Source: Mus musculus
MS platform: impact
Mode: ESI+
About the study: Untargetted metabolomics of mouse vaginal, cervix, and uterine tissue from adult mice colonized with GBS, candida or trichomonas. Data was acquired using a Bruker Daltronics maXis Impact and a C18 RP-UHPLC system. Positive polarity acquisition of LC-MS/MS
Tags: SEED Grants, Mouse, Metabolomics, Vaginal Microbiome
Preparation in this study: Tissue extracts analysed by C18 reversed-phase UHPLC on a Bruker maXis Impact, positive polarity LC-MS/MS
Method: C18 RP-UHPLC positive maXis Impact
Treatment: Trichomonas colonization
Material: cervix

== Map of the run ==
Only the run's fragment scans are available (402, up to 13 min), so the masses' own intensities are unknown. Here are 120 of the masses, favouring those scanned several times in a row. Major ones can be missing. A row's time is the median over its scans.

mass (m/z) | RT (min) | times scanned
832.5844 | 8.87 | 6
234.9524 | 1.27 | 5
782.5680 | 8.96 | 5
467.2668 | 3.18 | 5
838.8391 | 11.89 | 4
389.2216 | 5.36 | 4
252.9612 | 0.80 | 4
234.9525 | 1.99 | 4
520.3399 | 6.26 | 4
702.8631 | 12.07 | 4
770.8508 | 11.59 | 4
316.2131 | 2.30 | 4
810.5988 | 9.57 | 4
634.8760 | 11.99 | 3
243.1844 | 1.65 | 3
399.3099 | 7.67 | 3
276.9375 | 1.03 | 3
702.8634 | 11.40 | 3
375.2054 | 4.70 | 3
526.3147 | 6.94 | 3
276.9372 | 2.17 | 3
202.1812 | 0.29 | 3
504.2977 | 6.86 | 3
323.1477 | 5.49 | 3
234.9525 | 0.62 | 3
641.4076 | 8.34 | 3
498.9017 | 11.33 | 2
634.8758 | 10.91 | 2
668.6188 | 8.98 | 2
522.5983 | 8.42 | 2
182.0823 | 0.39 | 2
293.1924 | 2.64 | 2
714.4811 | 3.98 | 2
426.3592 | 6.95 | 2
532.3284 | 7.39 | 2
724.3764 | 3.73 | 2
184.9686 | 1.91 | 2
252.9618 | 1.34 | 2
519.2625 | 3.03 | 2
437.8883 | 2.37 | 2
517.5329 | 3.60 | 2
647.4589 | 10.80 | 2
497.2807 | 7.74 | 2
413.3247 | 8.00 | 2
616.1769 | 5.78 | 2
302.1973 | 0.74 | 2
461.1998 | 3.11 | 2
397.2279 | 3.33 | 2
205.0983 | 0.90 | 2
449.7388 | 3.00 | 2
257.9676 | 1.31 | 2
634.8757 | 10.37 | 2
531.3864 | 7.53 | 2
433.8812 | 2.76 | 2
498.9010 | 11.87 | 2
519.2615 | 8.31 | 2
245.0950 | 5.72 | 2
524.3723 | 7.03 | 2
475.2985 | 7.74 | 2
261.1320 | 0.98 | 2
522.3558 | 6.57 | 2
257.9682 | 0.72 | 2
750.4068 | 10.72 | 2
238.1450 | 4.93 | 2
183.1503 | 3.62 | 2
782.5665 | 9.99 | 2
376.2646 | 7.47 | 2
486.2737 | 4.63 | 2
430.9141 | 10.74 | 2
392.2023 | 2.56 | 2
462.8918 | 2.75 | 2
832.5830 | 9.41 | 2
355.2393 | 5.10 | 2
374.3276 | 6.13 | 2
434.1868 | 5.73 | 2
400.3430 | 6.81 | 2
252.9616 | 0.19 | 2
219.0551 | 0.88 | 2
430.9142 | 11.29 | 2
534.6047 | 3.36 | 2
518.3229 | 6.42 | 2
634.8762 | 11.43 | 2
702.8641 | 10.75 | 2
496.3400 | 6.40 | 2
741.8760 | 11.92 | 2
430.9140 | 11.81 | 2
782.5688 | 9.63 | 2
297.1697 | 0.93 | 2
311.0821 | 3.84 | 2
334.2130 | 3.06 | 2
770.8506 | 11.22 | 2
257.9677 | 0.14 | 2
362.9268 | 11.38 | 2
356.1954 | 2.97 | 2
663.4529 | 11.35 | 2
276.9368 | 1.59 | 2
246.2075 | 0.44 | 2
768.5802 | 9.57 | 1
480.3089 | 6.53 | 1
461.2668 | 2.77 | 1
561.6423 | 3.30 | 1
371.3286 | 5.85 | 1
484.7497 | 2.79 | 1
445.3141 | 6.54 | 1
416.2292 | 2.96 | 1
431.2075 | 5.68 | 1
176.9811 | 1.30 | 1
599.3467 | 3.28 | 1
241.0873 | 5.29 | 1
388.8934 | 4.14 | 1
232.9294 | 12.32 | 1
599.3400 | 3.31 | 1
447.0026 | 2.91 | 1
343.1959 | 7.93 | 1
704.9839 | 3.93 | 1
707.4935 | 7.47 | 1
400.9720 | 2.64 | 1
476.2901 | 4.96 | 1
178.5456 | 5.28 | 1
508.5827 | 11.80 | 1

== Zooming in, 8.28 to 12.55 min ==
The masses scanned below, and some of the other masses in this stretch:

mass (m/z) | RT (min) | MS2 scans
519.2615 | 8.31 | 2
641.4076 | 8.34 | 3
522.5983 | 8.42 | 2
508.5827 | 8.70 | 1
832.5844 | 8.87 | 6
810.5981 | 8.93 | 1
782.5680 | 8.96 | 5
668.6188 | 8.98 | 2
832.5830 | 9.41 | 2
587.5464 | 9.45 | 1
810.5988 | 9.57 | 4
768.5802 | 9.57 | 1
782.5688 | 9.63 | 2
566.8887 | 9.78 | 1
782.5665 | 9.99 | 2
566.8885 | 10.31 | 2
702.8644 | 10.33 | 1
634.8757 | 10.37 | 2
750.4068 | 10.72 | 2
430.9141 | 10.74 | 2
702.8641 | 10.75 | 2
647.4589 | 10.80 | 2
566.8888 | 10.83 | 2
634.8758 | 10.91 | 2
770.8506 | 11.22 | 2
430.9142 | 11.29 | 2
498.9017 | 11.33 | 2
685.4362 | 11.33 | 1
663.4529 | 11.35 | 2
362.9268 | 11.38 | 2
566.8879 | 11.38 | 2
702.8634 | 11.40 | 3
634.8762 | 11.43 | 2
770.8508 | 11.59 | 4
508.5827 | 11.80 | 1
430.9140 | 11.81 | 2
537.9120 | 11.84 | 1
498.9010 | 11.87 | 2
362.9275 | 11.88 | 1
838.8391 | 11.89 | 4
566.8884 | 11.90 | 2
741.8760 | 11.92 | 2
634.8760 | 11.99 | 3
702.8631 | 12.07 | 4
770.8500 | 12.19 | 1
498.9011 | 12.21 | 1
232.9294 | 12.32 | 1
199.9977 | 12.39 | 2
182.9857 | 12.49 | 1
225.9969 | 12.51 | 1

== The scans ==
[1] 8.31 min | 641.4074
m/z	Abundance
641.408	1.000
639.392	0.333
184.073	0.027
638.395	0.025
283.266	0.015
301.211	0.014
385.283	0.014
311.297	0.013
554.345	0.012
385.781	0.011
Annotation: Tentative composition C36H58NaO8+. This scan alone may not settle the call.

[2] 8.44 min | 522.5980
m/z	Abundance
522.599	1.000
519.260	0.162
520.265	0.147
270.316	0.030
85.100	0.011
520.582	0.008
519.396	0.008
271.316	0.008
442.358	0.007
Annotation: Tentative composition C36H76N+. This scan alone may not settle the call.

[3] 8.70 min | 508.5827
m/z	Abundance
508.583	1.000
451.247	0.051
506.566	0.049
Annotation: The ion is C35H74N+. This scan alone may not settle the call.

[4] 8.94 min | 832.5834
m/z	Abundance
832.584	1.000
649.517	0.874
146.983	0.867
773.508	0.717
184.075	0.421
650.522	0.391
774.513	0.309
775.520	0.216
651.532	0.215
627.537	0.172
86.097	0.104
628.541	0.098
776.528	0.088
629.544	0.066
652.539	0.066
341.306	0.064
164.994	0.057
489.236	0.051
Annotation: Tentative composition C46H84NNaO8P+. Estimated probability 0.61.
Annotated peaks: 832.584 = C46H84NNaO8P+ precursor; 776.528 = C42H76NNaO8P+; 773.508 = C43H75NaO8P+; 341.306 = C21H41O3+; 146.983 = C2H5NaO4P+; 86.097 = C5H12N+

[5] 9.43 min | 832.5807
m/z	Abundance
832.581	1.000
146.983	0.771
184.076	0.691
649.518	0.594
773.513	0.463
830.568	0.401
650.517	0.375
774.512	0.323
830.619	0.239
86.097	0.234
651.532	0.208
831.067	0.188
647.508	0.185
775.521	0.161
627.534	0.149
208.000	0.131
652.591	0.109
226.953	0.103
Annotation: Tentative composition C46H84NNaO8P+. Estimated probability 0.61.
Annotated peaks: 832.581 = C46H84NNaO8P+ precursor; 774.512 = C42H74NNaO8P+; 773.513 = C43H75NaO8P+; 146.983 = C2H5NaO4P+; 86.097 = C5H12N+

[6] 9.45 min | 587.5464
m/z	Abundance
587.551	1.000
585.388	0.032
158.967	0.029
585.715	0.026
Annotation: Likely inorganic or metal-containing ion. This scan alone may not settle the call. Estimated probability 0.74.

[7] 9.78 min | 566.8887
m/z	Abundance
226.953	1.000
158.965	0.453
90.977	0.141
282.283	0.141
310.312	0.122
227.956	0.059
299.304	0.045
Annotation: Likely salt cluster ion. Estimated probability 0.80.

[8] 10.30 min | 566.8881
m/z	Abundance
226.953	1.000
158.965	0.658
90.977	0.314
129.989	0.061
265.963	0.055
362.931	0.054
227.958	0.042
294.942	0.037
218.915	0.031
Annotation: Likely salt cluster ion. Estimated probability 0.80.

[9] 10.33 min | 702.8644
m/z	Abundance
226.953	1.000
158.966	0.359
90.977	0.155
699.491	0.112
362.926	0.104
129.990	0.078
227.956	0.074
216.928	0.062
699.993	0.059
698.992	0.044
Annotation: Likely salt cluster ion. This scan alone may not settle the call. Estimated probability 0.80.

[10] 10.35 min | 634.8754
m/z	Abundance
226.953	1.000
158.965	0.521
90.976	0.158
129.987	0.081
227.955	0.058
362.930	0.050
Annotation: Likely salt cluster ion. Estimated probability 0.80.

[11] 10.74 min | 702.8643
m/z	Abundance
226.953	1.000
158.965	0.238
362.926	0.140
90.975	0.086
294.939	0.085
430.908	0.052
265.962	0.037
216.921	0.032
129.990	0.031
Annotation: Likely salt cluster ion. This scan alone may not settle the call. Estimated probability 0.78.

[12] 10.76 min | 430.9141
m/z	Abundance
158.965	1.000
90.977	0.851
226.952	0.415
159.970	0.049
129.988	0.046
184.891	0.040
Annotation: Likely salt cluster ion. Estimated probability 0.80.

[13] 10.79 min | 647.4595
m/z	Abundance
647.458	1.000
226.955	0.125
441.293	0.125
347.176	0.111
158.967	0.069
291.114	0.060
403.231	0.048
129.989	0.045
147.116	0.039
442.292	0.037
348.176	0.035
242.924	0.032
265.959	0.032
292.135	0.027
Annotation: The ion is C42H64O3P+. This scan alone may not settle the call.

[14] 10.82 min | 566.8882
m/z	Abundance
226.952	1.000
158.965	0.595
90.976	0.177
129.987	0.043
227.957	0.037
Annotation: Likely salt cluster ion. Estimated probability 0.80.

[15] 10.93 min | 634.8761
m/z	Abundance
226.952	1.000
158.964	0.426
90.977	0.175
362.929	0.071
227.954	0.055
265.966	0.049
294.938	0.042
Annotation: Likely salt cluster ion. Estimated probability 0.80.

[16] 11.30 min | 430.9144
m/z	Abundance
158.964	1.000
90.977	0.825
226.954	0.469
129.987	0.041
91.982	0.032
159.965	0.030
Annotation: Likely salt cluster ion. Estimated probability 0.80.

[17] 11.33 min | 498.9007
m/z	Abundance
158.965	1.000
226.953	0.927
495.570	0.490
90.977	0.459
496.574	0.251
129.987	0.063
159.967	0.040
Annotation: Likely salt cluster ion. Estimated probability 0.80.

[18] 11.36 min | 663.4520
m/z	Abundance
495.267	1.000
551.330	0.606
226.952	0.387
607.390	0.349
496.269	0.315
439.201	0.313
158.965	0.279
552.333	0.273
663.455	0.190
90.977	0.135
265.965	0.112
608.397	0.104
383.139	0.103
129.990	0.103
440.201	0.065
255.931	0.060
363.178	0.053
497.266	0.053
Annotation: [M+H]+ of C42H63O4P; best candidate, uncertain: Tris(2,4-di-tert-butylphenyl)phosphate, CC(C)(C)c1ccc(OP(=O)(Oc2ccc(C(C)(C)C)cc2C(C)(C)C)Oc2ccc(C(C)(C)C)cc2C(C)(C)C)c(C(C)(C)C)c1.

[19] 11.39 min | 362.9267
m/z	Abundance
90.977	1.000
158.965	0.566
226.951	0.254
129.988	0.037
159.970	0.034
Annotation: Likely salt cluster ion. Estimated probability 0.94.

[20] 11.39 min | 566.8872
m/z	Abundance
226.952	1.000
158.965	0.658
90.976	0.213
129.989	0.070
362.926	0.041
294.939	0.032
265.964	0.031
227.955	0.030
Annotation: Likely salt cluster ion. Estimated probability 0.80.

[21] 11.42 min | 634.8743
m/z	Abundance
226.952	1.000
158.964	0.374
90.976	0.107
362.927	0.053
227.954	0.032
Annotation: Likely salt cluster ion. Estimated probability 0.80.

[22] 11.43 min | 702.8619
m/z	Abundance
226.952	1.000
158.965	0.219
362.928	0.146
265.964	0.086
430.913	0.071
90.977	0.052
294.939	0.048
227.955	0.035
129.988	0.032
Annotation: Likely salt cluster ion. Estimated probability 0.82.

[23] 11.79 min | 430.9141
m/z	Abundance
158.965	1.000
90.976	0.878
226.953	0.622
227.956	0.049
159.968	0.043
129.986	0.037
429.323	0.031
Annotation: Likely salt cluster ion. Estimated probability 0.80.

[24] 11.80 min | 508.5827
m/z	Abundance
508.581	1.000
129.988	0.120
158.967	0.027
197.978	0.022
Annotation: Tentative composition C35H74N+. This scan alone may not settle the call.

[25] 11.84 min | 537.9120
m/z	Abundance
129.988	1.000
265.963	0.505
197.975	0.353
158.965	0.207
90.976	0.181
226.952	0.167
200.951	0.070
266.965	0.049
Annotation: Likely inorganic or metal-containing ion. Estimated probability 0.80.

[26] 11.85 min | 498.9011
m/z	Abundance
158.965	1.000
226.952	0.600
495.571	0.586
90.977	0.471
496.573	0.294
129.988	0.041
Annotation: Likely salt cluster ion. Estimated probability 0.80.

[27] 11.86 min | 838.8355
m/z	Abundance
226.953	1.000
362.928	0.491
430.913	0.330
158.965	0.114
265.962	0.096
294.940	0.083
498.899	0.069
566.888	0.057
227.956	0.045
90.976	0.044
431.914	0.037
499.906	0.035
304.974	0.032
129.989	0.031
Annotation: Likely salt cluster ion. Estimated probability 0.76.

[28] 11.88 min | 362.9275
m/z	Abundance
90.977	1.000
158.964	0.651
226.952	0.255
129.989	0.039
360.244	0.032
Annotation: Likely salt cluster ion. Estimated probability 0.80.

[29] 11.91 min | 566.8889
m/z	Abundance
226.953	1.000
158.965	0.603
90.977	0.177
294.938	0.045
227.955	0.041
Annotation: Likely salt cluster ion. Estimated probability 0.80.

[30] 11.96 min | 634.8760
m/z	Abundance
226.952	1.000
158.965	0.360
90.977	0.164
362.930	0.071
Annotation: Likely salt cluster ion. Estimated probability 0.80.

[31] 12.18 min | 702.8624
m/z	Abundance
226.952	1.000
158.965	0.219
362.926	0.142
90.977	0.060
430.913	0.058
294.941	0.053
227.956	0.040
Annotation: Likely salt cluster ion. Estimated probability 0.82.

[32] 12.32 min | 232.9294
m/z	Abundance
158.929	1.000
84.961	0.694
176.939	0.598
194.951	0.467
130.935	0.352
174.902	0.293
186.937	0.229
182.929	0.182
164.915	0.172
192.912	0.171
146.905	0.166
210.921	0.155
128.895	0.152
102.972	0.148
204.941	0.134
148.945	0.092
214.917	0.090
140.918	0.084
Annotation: Likely inorganic or metal-containing ion. Estimated probability 0.80.

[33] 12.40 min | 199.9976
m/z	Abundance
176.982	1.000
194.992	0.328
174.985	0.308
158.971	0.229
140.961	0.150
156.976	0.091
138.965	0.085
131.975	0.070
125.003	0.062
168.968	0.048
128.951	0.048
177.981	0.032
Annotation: Likely inorganic or metal-containing ion. Estimated probability 0.80.

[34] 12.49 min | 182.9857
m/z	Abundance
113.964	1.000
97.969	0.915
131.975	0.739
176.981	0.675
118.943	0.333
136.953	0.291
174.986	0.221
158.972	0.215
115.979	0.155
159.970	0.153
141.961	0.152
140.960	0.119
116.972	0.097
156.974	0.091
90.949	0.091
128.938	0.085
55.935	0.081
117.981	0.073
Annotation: Likely inorganic or metal-containing ion. Estimated probability 0.80.

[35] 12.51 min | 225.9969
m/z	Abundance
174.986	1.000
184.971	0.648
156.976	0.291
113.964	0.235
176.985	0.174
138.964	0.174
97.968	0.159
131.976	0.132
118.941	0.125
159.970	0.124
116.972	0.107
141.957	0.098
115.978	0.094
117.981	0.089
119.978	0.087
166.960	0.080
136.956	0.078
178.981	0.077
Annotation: Likely inorganic or metal-containing ion. This scan alone may not settle the call. Estimated probability 0.78.

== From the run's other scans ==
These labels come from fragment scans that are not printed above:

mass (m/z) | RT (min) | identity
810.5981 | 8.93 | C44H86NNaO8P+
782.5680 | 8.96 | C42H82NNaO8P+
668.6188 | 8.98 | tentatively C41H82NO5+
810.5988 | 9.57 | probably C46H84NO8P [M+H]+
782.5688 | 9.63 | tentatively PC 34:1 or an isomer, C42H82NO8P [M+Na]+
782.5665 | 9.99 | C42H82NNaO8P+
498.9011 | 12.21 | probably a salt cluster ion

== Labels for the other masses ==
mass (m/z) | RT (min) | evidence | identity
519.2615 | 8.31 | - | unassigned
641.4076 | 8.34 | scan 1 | tentatively C36H58NaO8+
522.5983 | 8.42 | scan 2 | tentatively C36H76N+
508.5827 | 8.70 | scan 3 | probably C35H74N+
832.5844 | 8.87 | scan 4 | tentatively C46H84NNaO8P+
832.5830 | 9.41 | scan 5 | tentatively C46H84NNaO8P+
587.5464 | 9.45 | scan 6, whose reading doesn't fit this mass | unassigned
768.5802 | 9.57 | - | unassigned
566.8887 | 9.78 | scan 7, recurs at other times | probably a salt cluster ion (perhaps background, or a peak's tail)
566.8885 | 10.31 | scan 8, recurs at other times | probably a salt cluster ion (perhaps background, or a peak's tail)
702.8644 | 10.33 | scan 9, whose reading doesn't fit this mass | unassigned
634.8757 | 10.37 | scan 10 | probably a salt cluster ion
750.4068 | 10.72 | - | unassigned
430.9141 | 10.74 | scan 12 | probably a salt cluster ion
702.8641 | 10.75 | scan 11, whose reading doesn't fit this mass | unassigned
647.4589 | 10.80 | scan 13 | probably C42H64O3P+
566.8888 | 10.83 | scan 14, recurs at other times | probably a salt cluster ion (perhaps background, or a peak's tail)
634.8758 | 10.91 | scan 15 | probably a salt cluster ion
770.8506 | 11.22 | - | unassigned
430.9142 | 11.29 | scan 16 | probably a salt cluster ion
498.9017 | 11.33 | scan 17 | probably a salt cluster ion
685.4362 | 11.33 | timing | probably [M+Na]+ of the molecule that gives 663.4529 (tentatively Tris(2,4-di-tert-butylphenyl)phosphate), usually a lab contaminant
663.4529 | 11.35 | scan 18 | tentatively Tris(2,4-di-tert-butylphenyl)phosphate, C42H63O4P [M+H]+, usually a lab contaminant
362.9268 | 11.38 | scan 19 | probably a salt cluster ion
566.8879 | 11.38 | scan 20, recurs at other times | probably a salt cluster ion (perhaps background, or a peak's tail)
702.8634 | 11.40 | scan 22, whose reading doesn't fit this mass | unassigned
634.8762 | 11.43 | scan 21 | probably a salt cluster ion
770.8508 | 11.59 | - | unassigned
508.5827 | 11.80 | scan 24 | tentatively C35H74N+
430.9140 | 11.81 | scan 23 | probably a salt cluster ion
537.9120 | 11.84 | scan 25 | probably an inorganic or metal-containing ion
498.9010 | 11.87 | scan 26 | probably a salt cluster ion
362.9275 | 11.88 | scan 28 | probably a salt cluster ion
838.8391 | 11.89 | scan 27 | probably a salt cluster ion
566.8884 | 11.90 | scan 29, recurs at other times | probably a salt cluster ion (perhaps background, or a peak's tail)
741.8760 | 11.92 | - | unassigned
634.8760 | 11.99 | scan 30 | probably a salt cluster ion
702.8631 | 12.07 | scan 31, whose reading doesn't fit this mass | unassigned
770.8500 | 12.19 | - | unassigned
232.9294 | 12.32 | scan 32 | probably an inorganic or metal-containing ion
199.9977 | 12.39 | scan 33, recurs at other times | probably an inorganic or metal-containing ion (perhaps background, or a peak's tail)
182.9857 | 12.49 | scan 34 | probably an inorganic or metal-containing ion
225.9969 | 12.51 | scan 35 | probably an inorganic or metal-containing ion

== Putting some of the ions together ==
- At 11.35 min, 2 masses probably come from one molecule, tentatively Tris(2,4-di-tert-butylphenyl)phosphate (C42H63O4P), usually a lab contaminant: 663.4529 [M+H]+ and 685.4362 [M+Na]+.